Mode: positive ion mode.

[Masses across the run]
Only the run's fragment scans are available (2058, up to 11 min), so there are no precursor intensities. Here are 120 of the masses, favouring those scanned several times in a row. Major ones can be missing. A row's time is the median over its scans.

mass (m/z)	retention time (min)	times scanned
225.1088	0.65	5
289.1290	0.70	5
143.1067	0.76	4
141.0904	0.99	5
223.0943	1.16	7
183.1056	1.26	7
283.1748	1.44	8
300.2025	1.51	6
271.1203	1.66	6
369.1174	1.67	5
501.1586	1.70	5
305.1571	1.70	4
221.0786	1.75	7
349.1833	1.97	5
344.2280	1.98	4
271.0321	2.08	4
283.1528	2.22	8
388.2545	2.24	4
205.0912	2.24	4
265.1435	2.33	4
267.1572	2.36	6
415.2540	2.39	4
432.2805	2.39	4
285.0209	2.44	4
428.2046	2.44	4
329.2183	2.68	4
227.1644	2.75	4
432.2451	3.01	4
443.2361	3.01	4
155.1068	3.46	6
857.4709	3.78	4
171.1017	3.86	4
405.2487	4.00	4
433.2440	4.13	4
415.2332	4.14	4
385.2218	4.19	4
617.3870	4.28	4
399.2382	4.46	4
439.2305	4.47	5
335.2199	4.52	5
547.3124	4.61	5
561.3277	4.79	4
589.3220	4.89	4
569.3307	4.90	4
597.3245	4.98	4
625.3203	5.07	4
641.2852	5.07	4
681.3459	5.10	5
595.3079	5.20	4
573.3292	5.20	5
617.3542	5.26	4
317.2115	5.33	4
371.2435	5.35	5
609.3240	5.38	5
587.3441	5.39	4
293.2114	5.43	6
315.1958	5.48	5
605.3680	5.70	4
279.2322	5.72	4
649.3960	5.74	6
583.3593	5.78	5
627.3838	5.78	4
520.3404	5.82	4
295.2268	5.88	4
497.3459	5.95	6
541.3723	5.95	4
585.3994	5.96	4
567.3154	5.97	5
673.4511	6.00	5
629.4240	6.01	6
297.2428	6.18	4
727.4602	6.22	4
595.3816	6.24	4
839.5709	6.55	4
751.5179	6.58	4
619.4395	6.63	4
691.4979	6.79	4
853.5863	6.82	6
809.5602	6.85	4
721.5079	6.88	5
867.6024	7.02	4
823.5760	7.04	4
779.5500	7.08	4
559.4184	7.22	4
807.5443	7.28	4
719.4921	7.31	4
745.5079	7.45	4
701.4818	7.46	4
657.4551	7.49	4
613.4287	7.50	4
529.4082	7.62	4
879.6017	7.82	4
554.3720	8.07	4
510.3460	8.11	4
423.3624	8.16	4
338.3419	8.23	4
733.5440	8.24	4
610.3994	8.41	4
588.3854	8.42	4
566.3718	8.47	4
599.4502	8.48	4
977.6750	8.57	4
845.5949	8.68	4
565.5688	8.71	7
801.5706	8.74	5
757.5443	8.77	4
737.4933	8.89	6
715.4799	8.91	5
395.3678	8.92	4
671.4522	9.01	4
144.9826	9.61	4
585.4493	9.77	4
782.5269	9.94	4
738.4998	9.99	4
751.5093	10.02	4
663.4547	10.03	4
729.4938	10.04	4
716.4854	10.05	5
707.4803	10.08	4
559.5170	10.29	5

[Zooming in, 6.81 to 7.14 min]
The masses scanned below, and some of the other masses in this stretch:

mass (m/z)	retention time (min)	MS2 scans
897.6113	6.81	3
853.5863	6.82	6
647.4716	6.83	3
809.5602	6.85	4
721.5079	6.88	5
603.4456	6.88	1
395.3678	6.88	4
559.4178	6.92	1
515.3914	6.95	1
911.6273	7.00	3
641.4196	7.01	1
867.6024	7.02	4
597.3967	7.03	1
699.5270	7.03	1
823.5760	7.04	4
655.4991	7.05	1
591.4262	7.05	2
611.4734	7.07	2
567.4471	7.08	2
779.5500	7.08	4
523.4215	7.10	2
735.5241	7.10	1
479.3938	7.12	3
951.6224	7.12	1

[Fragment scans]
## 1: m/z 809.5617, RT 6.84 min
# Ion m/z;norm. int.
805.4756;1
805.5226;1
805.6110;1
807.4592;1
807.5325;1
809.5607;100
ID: Best ion formula, uncertain: C40H82NaO14+. This ion alone may not settle the call.

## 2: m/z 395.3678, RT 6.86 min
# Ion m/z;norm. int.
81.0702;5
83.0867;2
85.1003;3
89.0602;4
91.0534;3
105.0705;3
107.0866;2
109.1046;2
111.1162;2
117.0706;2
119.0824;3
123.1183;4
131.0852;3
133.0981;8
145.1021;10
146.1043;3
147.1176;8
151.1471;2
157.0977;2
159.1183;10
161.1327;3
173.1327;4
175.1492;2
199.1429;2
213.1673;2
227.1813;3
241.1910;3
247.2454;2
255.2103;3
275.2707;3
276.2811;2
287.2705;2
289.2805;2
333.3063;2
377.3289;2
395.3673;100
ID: The ion is C29H47+. A better scan would help confirm this.

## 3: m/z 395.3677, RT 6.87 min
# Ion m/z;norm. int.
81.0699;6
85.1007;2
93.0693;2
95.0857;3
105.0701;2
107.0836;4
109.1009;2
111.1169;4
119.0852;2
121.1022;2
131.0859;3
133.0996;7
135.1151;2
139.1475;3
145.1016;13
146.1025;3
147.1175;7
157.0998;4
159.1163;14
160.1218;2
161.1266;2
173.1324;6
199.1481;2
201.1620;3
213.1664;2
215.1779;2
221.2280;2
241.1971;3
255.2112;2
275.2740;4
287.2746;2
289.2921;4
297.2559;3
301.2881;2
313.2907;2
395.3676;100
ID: Best ion formula, uncertain: C29H47+. Likely class: Steroids and steroid derivatives.
Structure candidates, most likely first: Ikshusterol, CCC(CCC(C)C1CCC2C3C(O)C=C4CC(O)CCC4(C)C3CCC12C)C(C)C as [M+H-2H2O]+: 19%; Stigmast-4-ene-3,6-diol, CCC(CCC(C)C1CCC2C3CC(O)C4=CC(O)CCC4(C)C3CCC12C)C(C)C as [M+H-2H2O]+: 4%; CCC(CCC(C)C1CCC2C3C=CC4=CC=CCC4(C)C3CCC12C)C(C)C as [M+H]+: 4%; other: 73%
Peaks: 81.0699 = C6H9+; 85.1007 = C6H13+; 93.0693 = C7H9+; 95.0857 = C7H11+; 105.0701 = C8H9+; 109.1009 = C8H13+; 111.1169 = C8H15+; 119.0852 = C9H11+; 131.0859 = C10H11+; 139.1475 = C10H19+; 145.1016 = C11H13+; 147.1175 = C11H15+; 159.1163 = C12H15+; 173.1324 = C13H17+; 199.1481 = C15H19+; 255.2112 = C19H27+; 275.2740 = C20H35+; 297.2559 = C22H33+ (C7H14 lost); 301.2881 = C22H37+ (C7H10 lost); 395.3676 = precursor

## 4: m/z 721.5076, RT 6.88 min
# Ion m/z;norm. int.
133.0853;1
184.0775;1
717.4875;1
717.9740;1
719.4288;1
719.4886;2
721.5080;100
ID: Best ion formula, uncertain: C36H74NaO12+. This ion alone may not settle the call.

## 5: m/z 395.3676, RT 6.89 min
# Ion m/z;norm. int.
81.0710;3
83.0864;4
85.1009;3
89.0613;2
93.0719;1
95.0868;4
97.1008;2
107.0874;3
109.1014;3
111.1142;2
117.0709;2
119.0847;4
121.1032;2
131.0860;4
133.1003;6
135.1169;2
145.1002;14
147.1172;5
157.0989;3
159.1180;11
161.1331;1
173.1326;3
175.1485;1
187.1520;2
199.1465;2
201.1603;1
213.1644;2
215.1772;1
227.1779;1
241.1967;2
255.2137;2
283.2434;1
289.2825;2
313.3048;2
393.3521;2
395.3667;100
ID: Best ion formula, uncertain: C29H47+.

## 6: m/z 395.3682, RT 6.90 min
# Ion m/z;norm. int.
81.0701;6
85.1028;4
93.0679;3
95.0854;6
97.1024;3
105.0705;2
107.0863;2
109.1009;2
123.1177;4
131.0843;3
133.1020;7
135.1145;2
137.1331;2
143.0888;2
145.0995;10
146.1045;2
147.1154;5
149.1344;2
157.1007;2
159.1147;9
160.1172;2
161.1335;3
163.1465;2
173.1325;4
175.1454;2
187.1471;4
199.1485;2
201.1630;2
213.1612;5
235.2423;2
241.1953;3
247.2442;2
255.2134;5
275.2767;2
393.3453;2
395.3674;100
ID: The ion is C29H47+. A better scan would help confirm this.

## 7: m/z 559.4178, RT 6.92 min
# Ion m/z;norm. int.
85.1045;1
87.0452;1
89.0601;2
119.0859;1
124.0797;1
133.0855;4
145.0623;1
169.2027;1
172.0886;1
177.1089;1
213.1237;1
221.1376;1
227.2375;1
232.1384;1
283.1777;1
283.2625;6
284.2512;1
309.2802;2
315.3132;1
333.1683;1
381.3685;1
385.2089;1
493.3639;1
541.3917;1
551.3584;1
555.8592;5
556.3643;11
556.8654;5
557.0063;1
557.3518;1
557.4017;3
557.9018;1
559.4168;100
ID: Fragments with one fitting formula: 133.0855 C6H13O3+, 89.0601 C4H9O2+. Possible markers: 133.0855 (polyethylene glycol unit).

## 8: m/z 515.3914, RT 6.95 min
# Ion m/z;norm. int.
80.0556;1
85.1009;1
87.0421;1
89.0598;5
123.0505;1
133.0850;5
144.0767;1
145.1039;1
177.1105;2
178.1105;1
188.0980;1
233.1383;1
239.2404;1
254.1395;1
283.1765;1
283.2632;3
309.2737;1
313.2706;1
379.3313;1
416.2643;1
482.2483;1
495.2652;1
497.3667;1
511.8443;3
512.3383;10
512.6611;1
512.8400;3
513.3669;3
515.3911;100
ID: Fragments with one fitting formula: 89.0598 C4H9O2+, 85.1009 C6H13+. Possible markers: 89.0598 (polyethylene glycol unit).

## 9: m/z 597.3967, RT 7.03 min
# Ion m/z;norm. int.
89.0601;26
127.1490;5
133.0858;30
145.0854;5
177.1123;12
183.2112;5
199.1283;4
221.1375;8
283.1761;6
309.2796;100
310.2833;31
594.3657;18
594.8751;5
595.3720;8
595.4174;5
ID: Fragments with one fitting formula: 133.0858 C6H13O3+, 89.0601 C4H9O2+. Possible markers: 133.0858 (polyethylene glycol unit), 89.0601 (polyethylene glycol unit).

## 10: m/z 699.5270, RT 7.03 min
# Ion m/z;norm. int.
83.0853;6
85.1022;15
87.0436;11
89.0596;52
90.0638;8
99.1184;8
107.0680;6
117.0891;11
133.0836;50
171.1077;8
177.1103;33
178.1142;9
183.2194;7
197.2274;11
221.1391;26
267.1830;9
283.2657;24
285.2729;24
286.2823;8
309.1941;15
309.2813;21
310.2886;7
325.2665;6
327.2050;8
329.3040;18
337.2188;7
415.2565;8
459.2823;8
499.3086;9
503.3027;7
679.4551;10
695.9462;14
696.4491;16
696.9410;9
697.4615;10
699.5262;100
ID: Best ion formula, uncertain: C36H75O12+. A better scan would help confirm this.

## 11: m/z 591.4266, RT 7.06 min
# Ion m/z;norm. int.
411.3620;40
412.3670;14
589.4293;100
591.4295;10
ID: Likely formula C35H58O7 ([M+H]+, ion C35H59O7+). Much of the strong signal is not assigned to this ion.

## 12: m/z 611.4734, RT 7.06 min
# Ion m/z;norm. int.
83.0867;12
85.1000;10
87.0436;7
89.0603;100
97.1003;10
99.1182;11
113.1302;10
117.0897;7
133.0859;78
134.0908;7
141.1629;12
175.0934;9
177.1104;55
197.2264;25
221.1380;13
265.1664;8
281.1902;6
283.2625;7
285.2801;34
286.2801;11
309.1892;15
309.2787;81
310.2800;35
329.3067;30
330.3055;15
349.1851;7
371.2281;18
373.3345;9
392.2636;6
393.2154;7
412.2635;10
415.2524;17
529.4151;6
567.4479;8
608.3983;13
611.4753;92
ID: Tentatively CCCCCCCCCCCCCCOCCOCCOCCOCCOCCOCCOCCOCCOCCO or a related isomer (C32H66O10, [M+H]+). Likely class: Organooxygen compounds.
Peaks: 87.0436 = C4H7O2+; 89.0603 = C4H9O2+; 97.1003 = C7H13+; 133.0859 = C6H13O3+; 141.1629 = C10H21+; 197.2264 = C14H29+; 221.1380 = C10H21O5+; 281.1902 = C20H25O+; 283.2625 = C18H35O2+; 309.1892 = C14H29O7+; 309.2787 = C20H37O2+; 371.2281 = C16H35O9+; 415.2524 = C18H39O10+; 567.4479 = C30H63O9+ (C2H4O lost); 611.4753 = precursor

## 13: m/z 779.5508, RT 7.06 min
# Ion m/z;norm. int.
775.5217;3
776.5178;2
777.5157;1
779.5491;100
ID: Best ion formula, uncertain: C39H80NaO13+. This ion alone may not settle the call.

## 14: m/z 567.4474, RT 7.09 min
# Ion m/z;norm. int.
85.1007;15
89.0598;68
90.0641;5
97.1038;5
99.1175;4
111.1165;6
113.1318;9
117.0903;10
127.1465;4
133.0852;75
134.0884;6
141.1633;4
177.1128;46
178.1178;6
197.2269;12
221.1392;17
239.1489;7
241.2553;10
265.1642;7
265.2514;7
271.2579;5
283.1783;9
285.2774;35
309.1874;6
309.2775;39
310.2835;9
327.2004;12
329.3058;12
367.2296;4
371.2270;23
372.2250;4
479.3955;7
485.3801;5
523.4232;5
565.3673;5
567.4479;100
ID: Likely formula C30H62O9 ([M+H]+, ion C30H63O9+).
Structure candidates for C30H62O9 [M+H]+, most likely first: CCCCCCCCCCCCCCOCCOCCOCCOCCOCCOCCOCCOCCO: 49%; other: 51%
Peaks: 85.1007 = C6H13+; 89.0598 = C4H9O2+; 99.1175 = C7H15+; 111.1165 = C8H15+; 113.1318 = C8H17+; 117.0903 = C6H13O2+; 133.0852 = C6H13O3+; 141.1633 = C10H21+; 177.1128 = C8H17O4+; 197.2269 = C14H29+; 239.1489 = C10H23O6+; 265.1642 = C12H25O6+; 265.2514 = C18H33O+; 285.2774 = C18H37O2+; 309.2775 = C20H37O2+; 327.2004 = C14H31O8+; 329.3058 = C20H41O3+; 371.2270 = C16H35O9+; 479.3955 = C26H55O7+ (C4H8O2 lost); 567.4479 = precursor

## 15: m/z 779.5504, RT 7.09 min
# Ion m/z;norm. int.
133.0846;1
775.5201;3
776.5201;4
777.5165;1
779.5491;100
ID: Best ion formula, uncertain: C39H80NaO13+. This ion alone may not settle the call.

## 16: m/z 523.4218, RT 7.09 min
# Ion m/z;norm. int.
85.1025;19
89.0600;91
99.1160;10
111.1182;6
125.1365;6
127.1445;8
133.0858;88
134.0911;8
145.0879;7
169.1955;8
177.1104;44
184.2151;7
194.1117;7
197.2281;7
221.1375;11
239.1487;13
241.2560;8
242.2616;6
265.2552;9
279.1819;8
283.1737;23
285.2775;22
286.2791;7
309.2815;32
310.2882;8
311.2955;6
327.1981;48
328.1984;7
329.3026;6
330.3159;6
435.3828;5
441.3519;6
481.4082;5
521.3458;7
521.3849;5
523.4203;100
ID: Likely formula C28H58O8 ([M+H]+, ion C28H59O8+). A better scan would help confirm this.
Structure candidates for C28H58O8 [M+H]+, most likely first: CCCCCCCCCCCCCCOCCOCCOCCOCCOCCOCCOCCO: 28%; other: 72%
Peaks: 99.1160 = C7H15+; 169.1955 = C12H25+; 239.1487 = C10H23O6+; 283.1737 = C12H27O7+; 285.2775 = C18H37O2+; 523.4203 = precursor

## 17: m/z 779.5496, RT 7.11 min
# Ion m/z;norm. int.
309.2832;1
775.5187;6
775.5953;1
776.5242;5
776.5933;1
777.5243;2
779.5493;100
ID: Best ion formula, uncertain: C39H80NaO13+. This ion alone may not settle the call.

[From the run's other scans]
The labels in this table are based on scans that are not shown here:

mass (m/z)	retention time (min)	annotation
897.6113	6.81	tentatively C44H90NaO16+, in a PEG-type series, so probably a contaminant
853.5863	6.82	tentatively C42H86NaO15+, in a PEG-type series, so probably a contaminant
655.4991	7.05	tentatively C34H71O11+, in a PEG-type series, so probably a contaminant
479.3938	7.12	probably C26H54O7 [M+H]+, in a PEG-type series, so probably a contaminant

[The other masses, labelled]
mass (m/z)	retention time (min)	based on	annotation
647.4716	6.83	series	likely a PEG-type polymer or detergent, one of a series with steps of C2H4O
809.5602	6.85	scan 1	tentatively C40H82NaO14+, in a PEG-type series, so probably a contaminant
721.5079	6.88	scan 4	tentatively C36H74NaO12+, in a PEG-type series, so probably a contaminant
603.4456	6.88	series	likely a PEG-type polymer or detergent, one of a series with steps of C2H4O
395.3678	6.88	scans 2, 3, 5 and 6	probably C29H47+
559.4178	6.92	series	likely a PEG-type polymer or detergent, one of a series with steps of C2H4O
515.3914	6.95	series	likely a PEG-type polymer or detergent, one of a series with steps of C2H4O
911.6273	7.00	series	likely a PEG-type polymer or detergent, one of a series with steps of C2H4O
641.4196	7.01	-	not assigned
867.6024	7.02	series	likely a PEG-type polymer or detergent, one of a series with steps of C2H4O
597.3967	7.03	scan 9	not assigned
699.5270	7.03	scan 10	tentatively C36H75O12+, in a PEG-type series, so probably a contaminant
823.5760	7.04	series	likely a PEG-type polymer or detergent, one of a series with steps of C2H4O
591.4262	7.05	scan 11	probably C35H58O7 [M+H]+ (the spectrum may be mixed)
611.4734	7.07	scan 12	tentatively CCCCCCCCCCCCCCOCCOCCOCCOCCOCCOCCOCCOCCOCCO or an isomer, C32H66O10 [M+H]+, usually a lab contaminant
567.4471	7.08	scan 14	probably C30H62O9 [M+H]+, in a PEG-type series, so probably a contaminant
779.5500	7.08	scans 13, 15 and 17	tentatively C39H80NaO13+, in a PEG-type series, so probably a contaminant
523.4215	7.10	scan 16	probably C28H58O8 [M+H]+, in a PEG-type series, so probably a contaminant
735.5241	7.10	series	likely a PEG-type polymer or detergent, one of a series with steps of C2H4O
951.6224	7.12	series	likely a PEG-type polymer or detergent, one of a series with steps of C2H4O